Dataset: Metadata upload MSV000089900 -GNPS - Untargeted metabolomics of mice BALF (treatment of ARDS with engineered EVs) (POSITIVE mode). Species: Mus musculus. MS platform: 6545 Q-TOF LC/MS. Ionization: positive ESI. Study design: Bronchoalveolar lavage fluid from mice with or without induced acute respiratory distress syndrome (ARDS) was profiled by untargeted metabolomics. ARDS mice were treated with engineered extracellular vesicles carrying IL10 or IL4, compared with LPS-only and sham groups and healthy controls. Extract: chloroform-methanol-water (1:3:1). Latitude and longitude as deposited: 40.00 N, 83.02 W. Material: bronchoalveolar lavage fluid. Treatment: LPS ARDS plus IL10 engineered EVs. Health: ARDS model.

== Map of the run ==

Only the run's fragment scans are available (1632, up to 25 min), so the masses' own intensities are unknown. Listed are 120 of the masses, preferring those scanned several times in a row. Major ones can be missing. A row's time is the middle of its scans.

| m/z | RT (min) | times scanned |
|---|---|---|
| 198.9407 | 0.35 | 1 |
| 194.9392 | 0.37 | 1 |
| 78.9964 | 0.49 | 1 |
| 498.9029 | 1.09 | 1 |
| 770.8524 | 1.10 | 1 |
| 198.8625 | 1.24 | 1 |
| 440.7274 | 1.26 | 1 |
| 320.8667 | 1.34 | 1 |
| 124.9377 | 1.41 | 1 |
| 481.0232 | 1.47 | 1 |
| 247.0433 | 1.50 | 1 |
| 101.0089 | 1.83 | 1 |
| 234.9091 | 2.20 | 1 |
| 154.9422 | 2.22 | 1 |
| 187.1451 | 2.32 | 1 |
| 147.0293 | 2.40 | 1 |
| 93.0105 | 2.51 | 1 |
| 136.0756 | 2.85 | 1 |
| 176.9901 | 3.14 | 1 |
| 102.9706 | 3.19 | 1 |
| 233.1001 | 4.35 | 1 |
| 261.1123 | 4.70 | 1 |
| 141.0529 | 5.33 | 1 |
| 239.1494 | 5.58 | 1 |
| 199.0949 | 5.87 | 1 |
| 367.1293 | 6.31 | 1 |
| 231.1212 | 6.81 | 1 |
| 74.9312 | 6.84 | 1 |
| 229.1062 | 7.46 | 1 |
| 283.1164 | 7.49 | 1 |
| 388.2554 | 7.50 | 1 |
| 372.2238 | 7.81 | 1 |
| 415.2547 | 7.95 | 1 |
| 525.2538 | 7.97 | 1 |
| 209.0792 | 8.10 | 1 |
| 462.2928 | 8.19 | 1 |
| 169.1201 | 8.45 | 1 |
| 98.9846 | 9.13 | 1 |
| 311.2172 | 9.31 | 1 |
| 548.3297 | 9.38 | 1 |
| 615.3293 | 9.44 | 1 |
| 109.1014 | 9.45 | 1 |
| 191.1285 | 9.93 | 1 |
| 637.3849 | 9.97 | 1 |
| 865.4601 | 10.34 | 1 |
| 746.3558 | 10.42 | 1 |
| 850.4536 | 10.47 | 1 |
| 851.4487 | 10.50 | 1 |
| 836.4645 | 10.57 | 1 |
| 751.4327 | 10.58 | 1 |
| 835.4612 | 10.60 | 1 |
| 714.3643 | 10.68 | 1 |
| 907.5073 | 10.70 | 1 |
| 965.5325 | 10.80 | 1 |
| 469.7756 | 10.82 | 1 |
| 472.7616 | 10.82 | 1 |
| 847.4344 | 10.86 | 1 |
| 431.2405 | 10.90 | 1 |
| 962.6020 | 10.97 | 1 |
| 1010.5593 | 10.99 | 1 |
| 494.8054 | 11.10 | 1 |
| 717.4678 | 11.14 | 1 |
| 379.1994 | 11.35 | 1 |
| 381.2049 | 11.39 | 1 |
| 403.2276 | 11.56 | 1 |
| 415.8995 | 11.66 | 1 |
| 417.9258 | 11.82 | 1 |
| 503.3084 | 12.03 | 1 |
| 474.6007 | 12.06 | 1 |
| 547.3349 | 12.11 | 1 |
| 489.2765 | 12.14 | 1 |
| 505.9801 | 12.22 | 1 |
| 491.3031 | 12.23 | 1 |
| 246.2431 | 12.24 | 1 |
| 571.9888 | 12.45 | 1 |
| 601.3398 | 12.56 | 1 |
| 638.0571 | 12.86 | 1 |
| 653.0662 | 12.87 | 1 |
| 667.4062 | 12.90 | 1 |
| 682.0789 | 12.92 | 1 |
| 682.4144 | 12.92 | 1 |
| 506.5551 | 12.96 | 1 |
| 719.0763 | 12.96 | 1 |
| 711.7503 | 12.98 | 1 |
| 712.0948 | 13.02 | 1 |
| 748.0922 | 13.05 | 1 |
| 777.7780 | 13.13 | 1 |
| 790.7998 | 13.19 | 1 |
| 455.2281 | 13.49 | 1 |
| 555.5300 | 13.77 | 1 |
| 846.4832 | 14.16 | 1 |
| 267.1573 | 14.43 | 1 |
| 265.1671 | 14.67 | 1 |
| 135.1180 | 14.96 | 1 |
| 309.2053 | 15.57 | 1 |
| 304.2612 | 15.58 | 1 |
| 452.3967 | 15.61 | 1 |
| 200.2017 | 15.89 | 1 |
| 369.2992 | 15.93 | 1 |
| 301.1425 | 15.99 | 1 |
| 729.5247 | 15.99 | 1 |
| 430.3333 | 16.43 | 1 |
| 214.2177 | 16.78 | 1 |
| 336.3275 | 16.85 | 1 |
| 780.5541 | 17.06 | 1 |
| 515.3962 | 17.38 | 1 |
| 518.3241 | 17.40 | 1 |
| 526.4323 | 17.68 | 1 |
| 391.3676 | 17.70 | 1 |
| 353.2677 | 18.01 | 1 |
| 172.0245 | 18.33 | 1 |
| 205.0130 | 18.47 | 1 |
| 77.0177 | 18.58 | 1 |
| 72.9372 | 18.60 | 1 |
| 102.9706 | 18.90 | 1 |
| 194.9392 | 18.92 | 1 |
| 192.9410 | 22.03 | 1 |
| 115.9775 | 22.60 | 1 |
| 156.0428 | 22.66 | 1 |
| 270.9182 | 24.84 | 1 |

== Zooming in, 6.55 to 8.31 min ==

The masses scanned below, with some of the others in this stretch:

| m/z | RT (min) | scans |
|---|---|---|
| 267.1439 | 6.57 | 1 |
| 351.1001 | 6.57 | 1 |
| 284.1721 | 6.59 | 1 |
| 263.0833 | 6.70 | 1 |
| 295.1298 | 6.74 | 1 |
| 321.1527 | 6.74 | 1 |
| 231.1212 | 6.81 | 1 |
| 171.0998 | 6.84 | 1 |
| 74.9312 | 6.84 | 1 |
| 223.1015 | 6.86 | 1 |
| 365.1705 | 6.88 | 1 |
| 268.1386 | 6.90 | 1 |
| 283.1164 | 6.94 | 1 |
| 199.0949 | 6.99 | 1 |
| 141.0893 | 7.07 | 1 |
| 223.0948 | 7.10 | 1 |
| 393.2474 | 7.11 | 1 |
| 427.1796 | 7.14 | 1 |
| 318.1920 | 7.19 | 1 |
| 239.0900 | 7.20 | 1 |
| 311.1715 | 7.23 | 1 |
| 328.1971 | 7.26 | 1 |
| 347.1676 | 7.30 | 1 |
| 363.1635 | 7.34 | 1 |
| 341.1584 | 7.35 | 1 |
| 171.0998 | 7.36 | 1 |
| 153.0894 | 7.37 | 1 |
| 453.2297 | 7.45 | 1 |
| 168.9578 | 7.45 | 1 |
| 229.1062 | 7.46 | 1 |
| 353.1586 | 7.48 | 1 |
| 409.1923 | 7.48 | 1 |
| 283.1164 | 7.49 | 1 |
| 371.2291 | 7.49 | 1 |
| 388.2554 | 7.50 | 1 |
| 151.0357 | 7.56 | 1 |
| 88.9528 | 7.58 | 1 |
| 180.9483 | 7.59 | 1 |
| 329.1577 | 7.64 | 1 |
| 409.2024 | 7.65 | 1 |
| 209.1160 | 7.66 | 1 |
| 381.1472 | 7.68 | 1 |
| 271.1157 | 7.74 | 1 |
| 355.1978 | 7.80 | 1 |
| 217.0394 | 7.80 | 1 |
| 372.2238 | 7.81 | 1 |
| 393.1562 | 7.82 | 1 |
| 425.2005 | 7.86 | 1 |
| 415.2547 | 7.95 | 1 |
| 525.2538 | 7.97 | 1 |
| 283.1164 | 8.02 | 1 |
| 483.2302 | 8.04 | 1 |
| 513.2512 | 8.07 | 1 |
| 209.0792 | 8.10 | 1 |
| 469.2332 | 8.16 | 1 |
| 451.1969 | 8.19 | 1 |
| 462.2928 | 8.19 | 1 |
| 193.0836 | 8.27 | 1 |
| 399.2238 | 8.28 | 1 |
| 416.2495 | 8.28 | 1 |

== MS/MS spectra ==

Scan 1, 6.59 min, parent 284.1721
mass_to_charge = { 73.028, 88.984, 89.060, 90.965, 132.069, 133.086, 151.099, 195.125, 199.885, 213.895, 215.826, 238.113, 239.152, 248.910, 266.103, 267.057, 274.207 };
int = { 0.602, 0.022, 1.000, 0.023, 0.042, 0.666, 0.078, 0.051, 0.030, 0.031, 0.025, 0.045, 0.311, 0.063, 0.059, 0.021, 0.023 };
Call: Assigned ions: 133.086 C6H13O3+, 89.060 C4H9O2+, 73.028 C3H5O2+. Ion C11H26NO7+, likely [M+NH4]+ of C11H22O7; structure open. Confidence 0.93. Likely class: Carboxylic acids and derivatives.
Chance of each structure for C11H22O7 [M+NH4]+: 0.21 O=COCCOCCOCCOCCOCCO (in silico); 0.79 none of these

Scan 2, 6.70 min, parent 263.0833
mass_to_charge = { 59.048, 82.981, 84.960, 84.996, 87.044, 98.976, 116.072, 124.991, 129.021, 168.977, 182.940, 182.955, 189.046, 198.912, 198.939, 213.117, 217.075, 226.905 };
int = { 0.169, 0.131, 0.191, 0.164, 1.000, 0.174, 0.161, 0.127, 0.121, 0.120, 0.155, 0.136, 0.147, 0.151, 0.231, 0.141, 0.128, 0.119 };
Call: No annotation.

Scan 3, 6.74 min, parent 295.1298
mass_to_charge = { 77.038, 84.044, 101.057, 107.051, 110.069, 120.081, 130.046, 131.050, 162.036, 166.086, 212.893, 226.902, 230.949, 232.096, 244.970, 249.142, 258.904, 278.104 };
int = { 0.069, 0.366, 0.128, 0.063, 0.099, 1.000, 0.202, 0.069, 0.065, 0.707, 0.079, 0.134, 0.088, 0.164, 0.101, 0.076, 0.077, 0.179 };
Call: Mass differences fit NH3 to 278.104, C5H7NO3 to 166.086. Assigned product ions: 278.104 C14H16NO5+, 166.086 C9H12NO2+, 120.081 C8H10N+, 107.051 C7H7O+, 84.044 C4H6NO+, 77.038 C6H5+. [M+H]+ of C14H18N2O5; best candidate, uncertain: Glutamylphenylalanine, NC(CCC(=O)NC(Cc1ccccc1)C(=O)O)C(=O)O. Confidence 0.58. Likely class: Carboxylic acids and derivatives.
Chance of each structure for C14H18N2O5 [M+H]+: 0.58 Glutamylphenylalanine, NC(CCC(=O)NC(Cc1ccccc1)C(=O)O)C(=O)O; 0.42 none of these

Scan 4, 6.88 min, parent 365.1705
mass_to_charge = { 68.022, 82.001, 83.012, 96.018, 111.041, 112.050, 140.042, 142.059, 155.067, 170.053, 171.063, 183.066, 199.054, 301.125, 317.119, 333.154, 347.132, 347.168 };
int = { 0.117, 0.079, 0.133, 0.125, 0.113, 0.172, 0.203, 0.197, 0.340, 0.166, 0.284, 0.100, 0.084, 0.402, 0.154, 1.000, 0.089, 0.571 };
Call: Not annotated.

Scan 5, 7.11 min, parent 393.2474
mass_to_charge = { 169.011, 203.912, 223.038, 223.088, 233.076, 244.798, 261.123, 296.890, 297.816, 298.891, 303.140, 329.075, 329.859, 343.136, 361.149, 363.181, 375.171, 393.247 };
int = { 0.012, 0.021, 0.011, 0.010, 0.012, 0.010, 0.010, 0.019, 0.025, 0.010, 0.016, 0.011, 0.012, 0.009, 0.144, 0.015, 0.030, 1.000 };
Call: Ion formula probably C18H34N4NaO4+. This ion alone may not settle the call.

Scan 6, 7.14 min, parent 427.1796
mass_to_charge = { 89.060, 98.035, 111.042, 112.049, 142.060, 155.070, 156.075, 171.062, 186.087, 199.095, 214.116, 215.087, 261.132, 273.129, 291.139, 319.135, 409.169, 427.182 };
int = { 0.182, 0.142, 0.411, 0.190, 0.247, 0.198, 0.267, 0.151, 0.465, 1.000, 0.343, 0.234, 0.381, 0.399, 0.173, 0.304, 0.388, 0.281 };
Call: Mass differences fit H2O to 409.169.

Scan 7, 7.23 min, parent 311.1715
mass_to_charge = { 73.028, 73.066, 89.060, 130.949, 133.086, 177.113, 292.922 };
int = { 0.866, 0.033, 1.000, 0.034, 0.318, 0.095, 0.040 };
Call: Likely O=COCCOCCOCCOCCOCCOCCO (C13H26O8, [M+H]+). Confidence 0.70. Likely class: Carboxylic acids and derivatives.
Chance of each structure for C13H26O8 [M+H]+: 0.70 O=COCCOCCOCCOCCOCCOCCO; 0.03 O=C(O)CCOCCOCCOCCOCCOCCO; 0.27 none of these

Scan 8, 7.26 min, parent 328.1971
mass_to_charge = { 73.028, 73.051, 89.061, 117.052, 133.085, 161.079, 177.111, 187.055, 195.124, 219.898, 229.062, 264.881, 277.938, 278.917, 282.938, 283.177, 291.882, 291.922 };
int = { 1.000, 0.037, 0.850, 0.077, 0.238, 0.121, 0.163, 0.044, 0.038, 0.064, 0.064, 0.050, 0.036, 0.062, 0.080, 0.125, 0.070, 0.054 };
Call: Appears at about the same time as scan 7, and the two masses fit one molecule, C13H26O8, as [M+H]+ there and [M+NH4]+ here. The ion is then C13H30NO8+.

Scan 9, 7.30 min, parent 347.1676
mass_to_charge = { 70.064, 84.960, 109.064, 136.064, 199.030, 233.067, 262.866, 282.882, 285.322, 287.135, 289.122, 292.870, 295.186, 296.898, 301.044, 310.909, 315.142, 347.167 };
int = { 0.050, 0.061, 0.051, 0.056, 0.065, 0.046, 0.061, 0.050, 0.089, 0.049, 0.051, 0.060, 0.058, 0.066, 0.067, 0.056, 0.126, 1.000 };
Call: Mass differences fit CH4O to 315.142.

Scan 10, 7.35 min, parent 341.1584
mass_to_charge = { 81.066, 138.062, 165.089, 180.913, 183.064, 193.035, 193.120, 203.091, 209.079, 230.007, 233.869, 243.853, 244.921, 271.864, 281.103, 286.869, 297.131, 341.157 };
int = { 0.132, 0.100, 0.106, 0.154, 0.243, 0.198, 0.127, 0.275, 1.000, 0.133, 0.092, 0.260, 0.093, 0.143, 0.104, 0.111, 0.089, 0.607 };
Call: Ion formula probably C15H26NaO7+. The call may need more than this one scan. Confidence 0.63.

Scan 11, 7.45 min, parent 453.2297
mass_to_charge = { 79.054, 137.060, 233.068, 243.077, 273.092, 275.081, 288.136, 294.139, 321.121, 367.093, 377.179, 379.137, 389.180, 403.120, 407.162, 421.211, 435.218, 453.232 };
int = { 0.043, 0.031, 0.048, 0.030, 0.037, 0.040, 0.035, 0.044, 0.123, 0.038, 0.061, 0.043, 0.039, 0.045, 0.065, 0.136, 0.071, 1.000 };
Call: Mass differences fit H2O to 435.218.

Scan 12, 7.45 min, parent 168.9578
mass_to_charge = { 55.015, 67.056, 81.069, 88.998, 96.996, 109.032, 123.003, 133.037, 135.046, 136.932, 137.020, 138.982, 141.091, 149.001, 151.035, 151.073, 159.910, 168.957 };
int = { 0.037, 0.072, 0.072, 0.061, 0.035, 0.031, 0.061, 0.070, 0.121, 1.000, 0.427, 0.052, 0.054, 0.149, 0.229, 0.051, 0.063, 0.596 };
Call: Likely inorganic or metal-containing ion. A better scan would help confirm this. Confidence 0.78.

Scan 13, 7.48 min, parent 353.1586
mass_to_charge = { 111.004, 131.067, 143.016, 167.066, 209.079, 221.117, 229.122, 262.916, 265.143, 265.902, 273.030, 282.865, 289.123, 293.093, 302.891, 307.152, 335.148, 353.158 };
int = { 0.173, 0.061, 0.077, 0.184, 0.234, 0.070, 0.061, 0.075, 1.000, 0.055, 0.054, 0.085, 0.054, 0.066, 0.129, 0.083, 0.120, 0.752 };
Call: Mass differences fit H2O to 335.148. Ion formula probably C16H26NaO7+. The call may need more than this one scan. Confidence 0.53.

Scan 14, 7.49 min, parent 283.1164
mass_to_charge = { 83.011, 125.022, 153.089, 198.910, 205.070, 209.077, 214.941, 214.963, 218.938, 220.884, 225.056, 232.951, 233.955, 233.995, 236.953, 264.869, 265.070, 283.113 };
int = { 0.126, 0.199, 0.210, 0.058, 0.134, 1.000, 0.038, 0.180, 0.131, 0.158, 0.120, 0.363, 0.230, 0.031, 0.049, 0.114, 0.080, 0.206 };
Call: Mass differences fit C6H6 to 205.070. Assigned ions: 153.089 C7H14NaO2+, 125.022 C4H6NaO3+, 83.011 C2H4NaO2+. Ion C12H20NaO6+, likely [M+Na]+ of C12H20O6; structure open.

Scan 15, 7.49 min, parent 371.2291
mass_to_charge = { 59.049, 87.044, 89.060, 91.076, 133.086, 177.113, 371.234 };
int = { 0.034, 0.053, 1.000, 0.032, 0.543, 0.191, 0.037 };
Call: [M+H]+ of C16H34O9; best candidate, uncertain: Octaethylene glycol, OCCOCCOCCOCCOCCOCCOCCOCCO. Confidence 0.69. Likely class: Organooxygen compounds.
Chance of each structure for C16H34O9 [M+H]+: 0.69 Octaethylene glycol, OCCOCCOCCOCCOCCOCCOCCOCCO; 0.31 none of these

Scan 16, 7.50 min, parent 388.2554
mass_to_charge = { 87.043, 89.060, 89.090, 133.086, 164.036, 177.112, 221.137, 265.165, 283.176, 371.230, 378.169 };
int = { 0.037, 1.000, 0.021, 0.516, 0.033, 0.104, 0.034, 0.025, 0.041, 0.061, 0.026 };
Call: Appears at about the same time as scan 15, and the two masses fit one molecule, C16H34O9, as [M+H]+ there and [M+NH4]+ here. Likely Octaethylene glycol, OCCOCCOCCOCCOCCOCCOCCOCCO (C16H34O9, [M+NH4]+). Confidence 0.88. Likely class: Organooxygen compounds.
Chance of each structure for C16H34O9 [M+NH4]+: 0.88 Octaethylene glycol, OCCOCCOCCOCCOCCOCCOCCOCCO; 0.12 none of these

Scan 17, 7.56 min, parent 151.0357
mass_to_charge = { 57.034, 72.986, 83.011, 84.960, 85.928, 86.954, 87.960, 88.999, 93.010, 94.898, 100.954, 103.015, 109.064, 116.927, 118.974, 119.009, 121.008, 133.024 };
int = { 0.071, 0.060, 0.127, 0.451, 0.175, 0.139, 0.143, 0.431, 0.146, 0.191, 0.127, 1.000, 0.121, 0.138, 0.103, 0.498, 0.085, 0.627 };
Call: Mass differences fit H2O to 133.024, CH4O to 119.009.

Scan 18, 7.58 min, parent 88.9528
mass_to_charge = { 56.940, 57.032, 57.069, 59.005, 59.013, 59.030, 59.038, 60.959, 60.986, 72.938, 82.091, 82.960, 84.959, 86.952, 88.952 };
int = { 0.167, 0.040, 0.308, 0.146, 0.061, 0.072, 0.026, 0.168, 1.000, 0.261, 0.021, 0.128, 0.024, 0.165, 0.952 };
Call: Likely inorganic or metal-containing ion. Confidence 0.80.

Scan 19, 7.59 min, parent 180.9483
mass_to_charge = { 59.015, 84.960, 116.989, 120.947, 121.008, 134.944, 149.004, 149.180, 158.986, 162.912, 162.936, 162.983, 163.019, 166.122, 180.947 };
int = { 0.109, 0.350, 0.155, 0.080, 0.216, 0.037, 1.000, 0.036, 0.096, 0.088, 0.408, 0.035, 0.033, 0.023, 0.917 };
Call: Likely inorganic or metal-containing ion. Confidence 0.80.

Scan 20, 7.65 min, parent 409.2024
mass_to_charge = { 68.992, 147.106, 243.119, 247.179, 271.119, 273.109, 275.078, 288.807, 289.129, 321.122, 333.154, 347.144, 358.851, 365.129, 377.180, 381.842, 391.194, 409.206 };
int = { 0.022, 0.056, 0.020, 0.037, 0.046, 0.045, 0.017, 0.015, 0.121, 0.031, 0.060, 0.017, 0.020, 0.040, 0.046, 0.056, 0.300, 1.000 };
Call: Mass differences fit H2O to 391.194. Tentative formulas, best first: C23H26FN4O2+ 0.53. Top candidate: [M+H]+ of C23H25FN4O2.

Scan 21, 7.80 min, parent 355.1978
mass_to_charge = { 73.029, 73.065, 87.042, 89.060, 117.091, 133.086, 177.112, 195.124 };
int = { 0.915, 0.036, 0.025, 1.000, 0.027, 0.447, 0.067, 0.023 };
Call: Fragments: 177.112 C8H17O4+, 133.086 C6H13O3+, 89.060 C4H9O2+, 73.029 C3H5O2+. Ion C15H31O9+, likely [M+H]+ of C15H30O9; structure open. Confidence 0.98. Likely class: Carboxylic acids and derivatives.
Chance of each structure for C15H30O9 [M+H]+: 0.22 O=COCCOCCOCCOCCOCCOCCOCCO (in silico); 0.78 none of these

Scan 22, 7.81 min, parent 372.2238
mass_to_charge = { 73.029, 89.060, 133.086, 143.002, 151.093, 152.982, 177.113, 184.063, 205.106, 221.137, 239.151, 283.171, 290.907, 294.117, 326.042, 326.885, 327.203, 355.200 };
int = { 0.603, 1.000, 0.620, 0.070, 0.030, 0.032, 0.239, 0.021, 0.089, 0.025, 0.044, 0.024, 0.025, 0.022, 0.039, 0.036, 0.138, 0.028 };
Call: Elutes with scan 21, and together they fit one molecule, C15H30O9, as [M+H]+ there and [M+NH4]+ here. The ion is then C15H34NO9+.
Chance of each structure for C15H30O9 [M+NH4]+: 0.22 O=COCCOCCOCCOCCOCCOCCOCCO (in silico); 0.05 O=C(O)CCOCCOCCOCCOCCOCCOCCO; 0.73 none of these

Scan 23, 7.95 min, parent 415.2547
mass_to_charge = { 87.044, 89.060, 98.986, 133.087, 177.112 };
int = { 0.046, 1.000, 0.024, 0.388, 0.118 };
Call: Assigned product ions: 133.087 C6H13O3+, 89.060 C4H9O2+. Best structure, with high confidence: Nonaethylene glycol, OCCOCCOCCOCCOCCOCCOCCOCCOCCO (C18H38O10, [M+H]+). Confidence 0.91. Likely class: Organooxygen compounds.
Chance of each structure for C18H38O10 [M+H]+: 0.91 Nonaethylene glycol, OCCOCCOCCOCCOCCOCCOCCOCCOCCO; 0.09 none of these

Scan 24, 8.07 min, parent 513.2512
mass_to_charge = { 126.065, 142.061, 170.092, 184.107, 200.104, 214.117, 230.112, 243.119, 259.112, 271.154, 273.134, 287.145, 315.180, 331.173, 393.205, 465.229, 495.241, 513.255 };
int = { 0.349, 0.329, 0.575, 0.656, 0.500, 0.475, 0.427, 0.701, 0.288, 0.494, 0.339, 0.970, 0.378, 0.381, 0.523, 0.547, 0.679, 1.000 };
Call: Mass differences fit H2O to 495.241.

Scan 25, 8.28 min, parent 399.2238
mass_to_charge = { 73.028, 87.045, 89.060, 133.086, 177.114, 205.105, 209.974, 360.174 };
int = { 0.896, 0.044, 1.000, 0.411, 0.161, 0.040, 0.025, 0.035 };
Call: Assigned product ions: 177.114 C8H17O4+, 133.086 C6H13O3+, 89.060 C4H9O2+, 73.028 C3H5O2+. Ion C17H35O10+, likely [M+H]+ of C17H34O10; structure open. Confidence 0.93.
Chance of each structure for C17H34O10 [M+H]+: 0.17 O=COCCOCCOCCOCCOCCOCCOCCOCCO (in silico); 0.15 O=C(O)CCOCCOCCOCCOCCOCCOCCOCCO; 0.68 none of these

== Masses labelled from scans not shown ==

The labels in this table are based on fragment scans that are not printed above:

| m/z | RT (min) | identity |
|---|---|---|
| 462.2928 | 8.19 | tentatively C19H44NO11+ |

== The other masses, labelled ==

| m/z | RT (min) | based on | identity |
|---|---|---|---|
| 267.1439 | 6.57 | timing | probably [M+H]+ of the molecule that gives 284.1721 (C11H22O7) |
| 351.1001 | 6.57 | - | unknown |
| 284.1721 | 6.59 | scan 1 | probably C11H22O7 [M+NH4]+ |
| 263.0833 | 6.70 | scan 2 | unknown |
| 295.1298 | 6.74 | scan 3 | tentatively Glutamylphenylalanine, C14H18N2O5 [M+H]+ |
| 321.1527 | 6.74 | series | probably a PEG-type polymer or detergent, in a series 44.026 Da apart in neutral mass |
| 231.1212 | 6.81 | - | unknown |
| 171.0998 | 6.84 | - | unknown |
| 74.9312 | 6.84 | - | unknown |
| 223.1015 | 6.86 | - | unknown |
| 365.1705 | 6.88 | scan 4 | unknown |
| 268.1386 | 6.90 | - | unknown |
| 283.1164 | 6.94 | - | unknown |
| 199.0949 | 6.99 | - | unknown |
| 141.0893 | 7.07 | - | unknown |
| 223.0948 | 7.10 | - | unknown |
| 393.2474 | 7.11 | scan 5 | tentatively C18H34N4NaO4+ |
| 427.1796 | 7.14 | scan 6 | unknown |
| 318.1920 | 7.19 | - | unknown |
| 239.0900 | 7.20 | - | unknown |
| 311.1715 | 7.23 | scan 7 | likely O=COCCOCCOCCOCCOCCOCCO, C13H26O8 [M+H]+, usually a lab contaminant |
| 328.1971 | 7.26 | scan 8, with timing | probably [M+NH4]+ of the molecule that gives 311.1715 (likely O=COCCOCCOCCOCCOCCOCCO), usually a lab contaminant |
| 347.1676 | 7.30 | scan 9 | unknown |
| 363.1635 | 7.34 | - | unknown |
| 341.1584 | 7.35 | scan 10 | tentatively C15H26NaO7+ |
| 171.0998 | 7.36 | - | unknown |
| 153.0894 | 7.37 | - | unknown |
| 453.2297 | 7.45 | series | probably a PEG-type polymer or detergent, in a series 44.026 Da apart in neutral mass |
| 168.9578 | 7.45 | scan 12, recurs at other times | probably an inorganic or metal-containing ion (perhaps background, or a peak's tail) |
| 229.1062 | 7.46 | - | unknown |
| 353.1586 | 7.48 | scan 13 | tentatively C16H26NaO7+ |
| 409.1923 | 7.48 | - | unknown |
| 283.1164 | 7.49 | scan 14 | probably C12H20O6 [M+Na]+ |
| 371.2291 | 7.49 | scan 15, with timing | probably [M+H]+ of the molecule that gives 388.2554 (likely Octaethylene glycol), usually a lab contaminant |
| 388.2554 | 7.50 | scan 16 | likely Octaethylene glycol, C16H34O9 [M+NH4]+, usually a lab contaminant |
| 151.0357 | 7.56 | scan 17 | unknown |
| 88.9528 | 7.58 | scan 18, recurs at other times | probably an inorganic or metal-containing ion (perhaps background, or a peak's tail) |
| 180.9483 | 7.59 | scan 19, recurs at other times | probably an inorganic or metal-containing ion (perhaps background, or a peak's tail) |
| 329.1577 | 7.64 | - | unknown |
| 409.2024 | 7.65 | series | probably a PEG-type polymer or detergent, in a series 44.026 Da apart in neutral mass |
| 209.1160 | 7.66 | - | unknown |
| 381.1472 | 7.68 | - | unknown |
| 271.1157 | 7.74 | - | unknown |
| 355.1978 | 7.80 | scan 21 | probably C15H30O9 [M+H]+, in a PEG-type series, so probably a contaminant |
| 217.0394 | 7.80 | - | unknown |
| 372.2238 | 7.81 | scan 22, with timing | probably [M+NH4]+ of the molecule that gives 355.1978 (C15H30O9), in a PEG-type series, so probably a contaminant |
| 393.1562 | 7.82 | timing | probably [M+K]+ of the molecule that gives 355.1978 (C15H30O9), in a PEG-type series, so probably a contaminant |
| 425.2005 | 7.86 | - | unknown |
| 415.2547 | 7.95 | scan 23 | Nonaethylene glycol, C18H38O10 [M+H]+, usually a lab contaminant |
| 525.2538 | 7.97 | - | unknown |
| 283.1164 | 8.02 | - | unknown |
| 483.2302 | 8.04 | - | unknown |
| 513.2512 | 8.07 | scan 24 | unknown |
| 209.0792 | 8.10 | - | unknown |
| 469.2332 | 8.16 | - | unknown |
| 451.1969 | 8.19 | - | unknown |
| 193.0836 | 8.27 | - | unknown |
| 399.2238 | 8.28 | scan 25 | probably C17H34O10 [M+H]+, in a PEG-type series, so probably a contaminant |
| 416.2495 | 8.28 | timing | probably [M+NH4]+ of the molecule that gives 399.2238 (C17H34O10), in a PEG-type series, so probably a contaminant |

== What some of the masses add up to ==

- At 6.59 min, 2 masses probably come from one molecule, C11H22O7: 284.1721 [M+NH4]+ and 267.1439 [M+H]+.
- At 7.23 min, 2 masses probably come from one molecule, likely O=COCCOCCOCCOCCOCCOCCO (C13H26O8), usually a lab contaminant: 311.1715 [M+H]+ and 328.1971 [M+NH4]+.
- At 7.50 min, 2 masses probably come from one molecule, likely Octaethylene glycol (C16H34O9), usually a lab contaminant: 388.2554 [M+NH4]+ and 371.2291 [M+H]+.
- At 7.80 min, 3 masses probably come from one molecule, C15H30O9, in a PEG-type series, so probably a contaminant: 355.1978 [M+H]+, 372.2238 [M+NH4]+ and 393.1562 [M+K]+.
- At 8.28 min, 2 masses probably come from one molecule, C17H34O10, in a PEG-type series, so probably a contaminant: 399.2238 [M+H]+ and 416.2495 [M+NH4]+.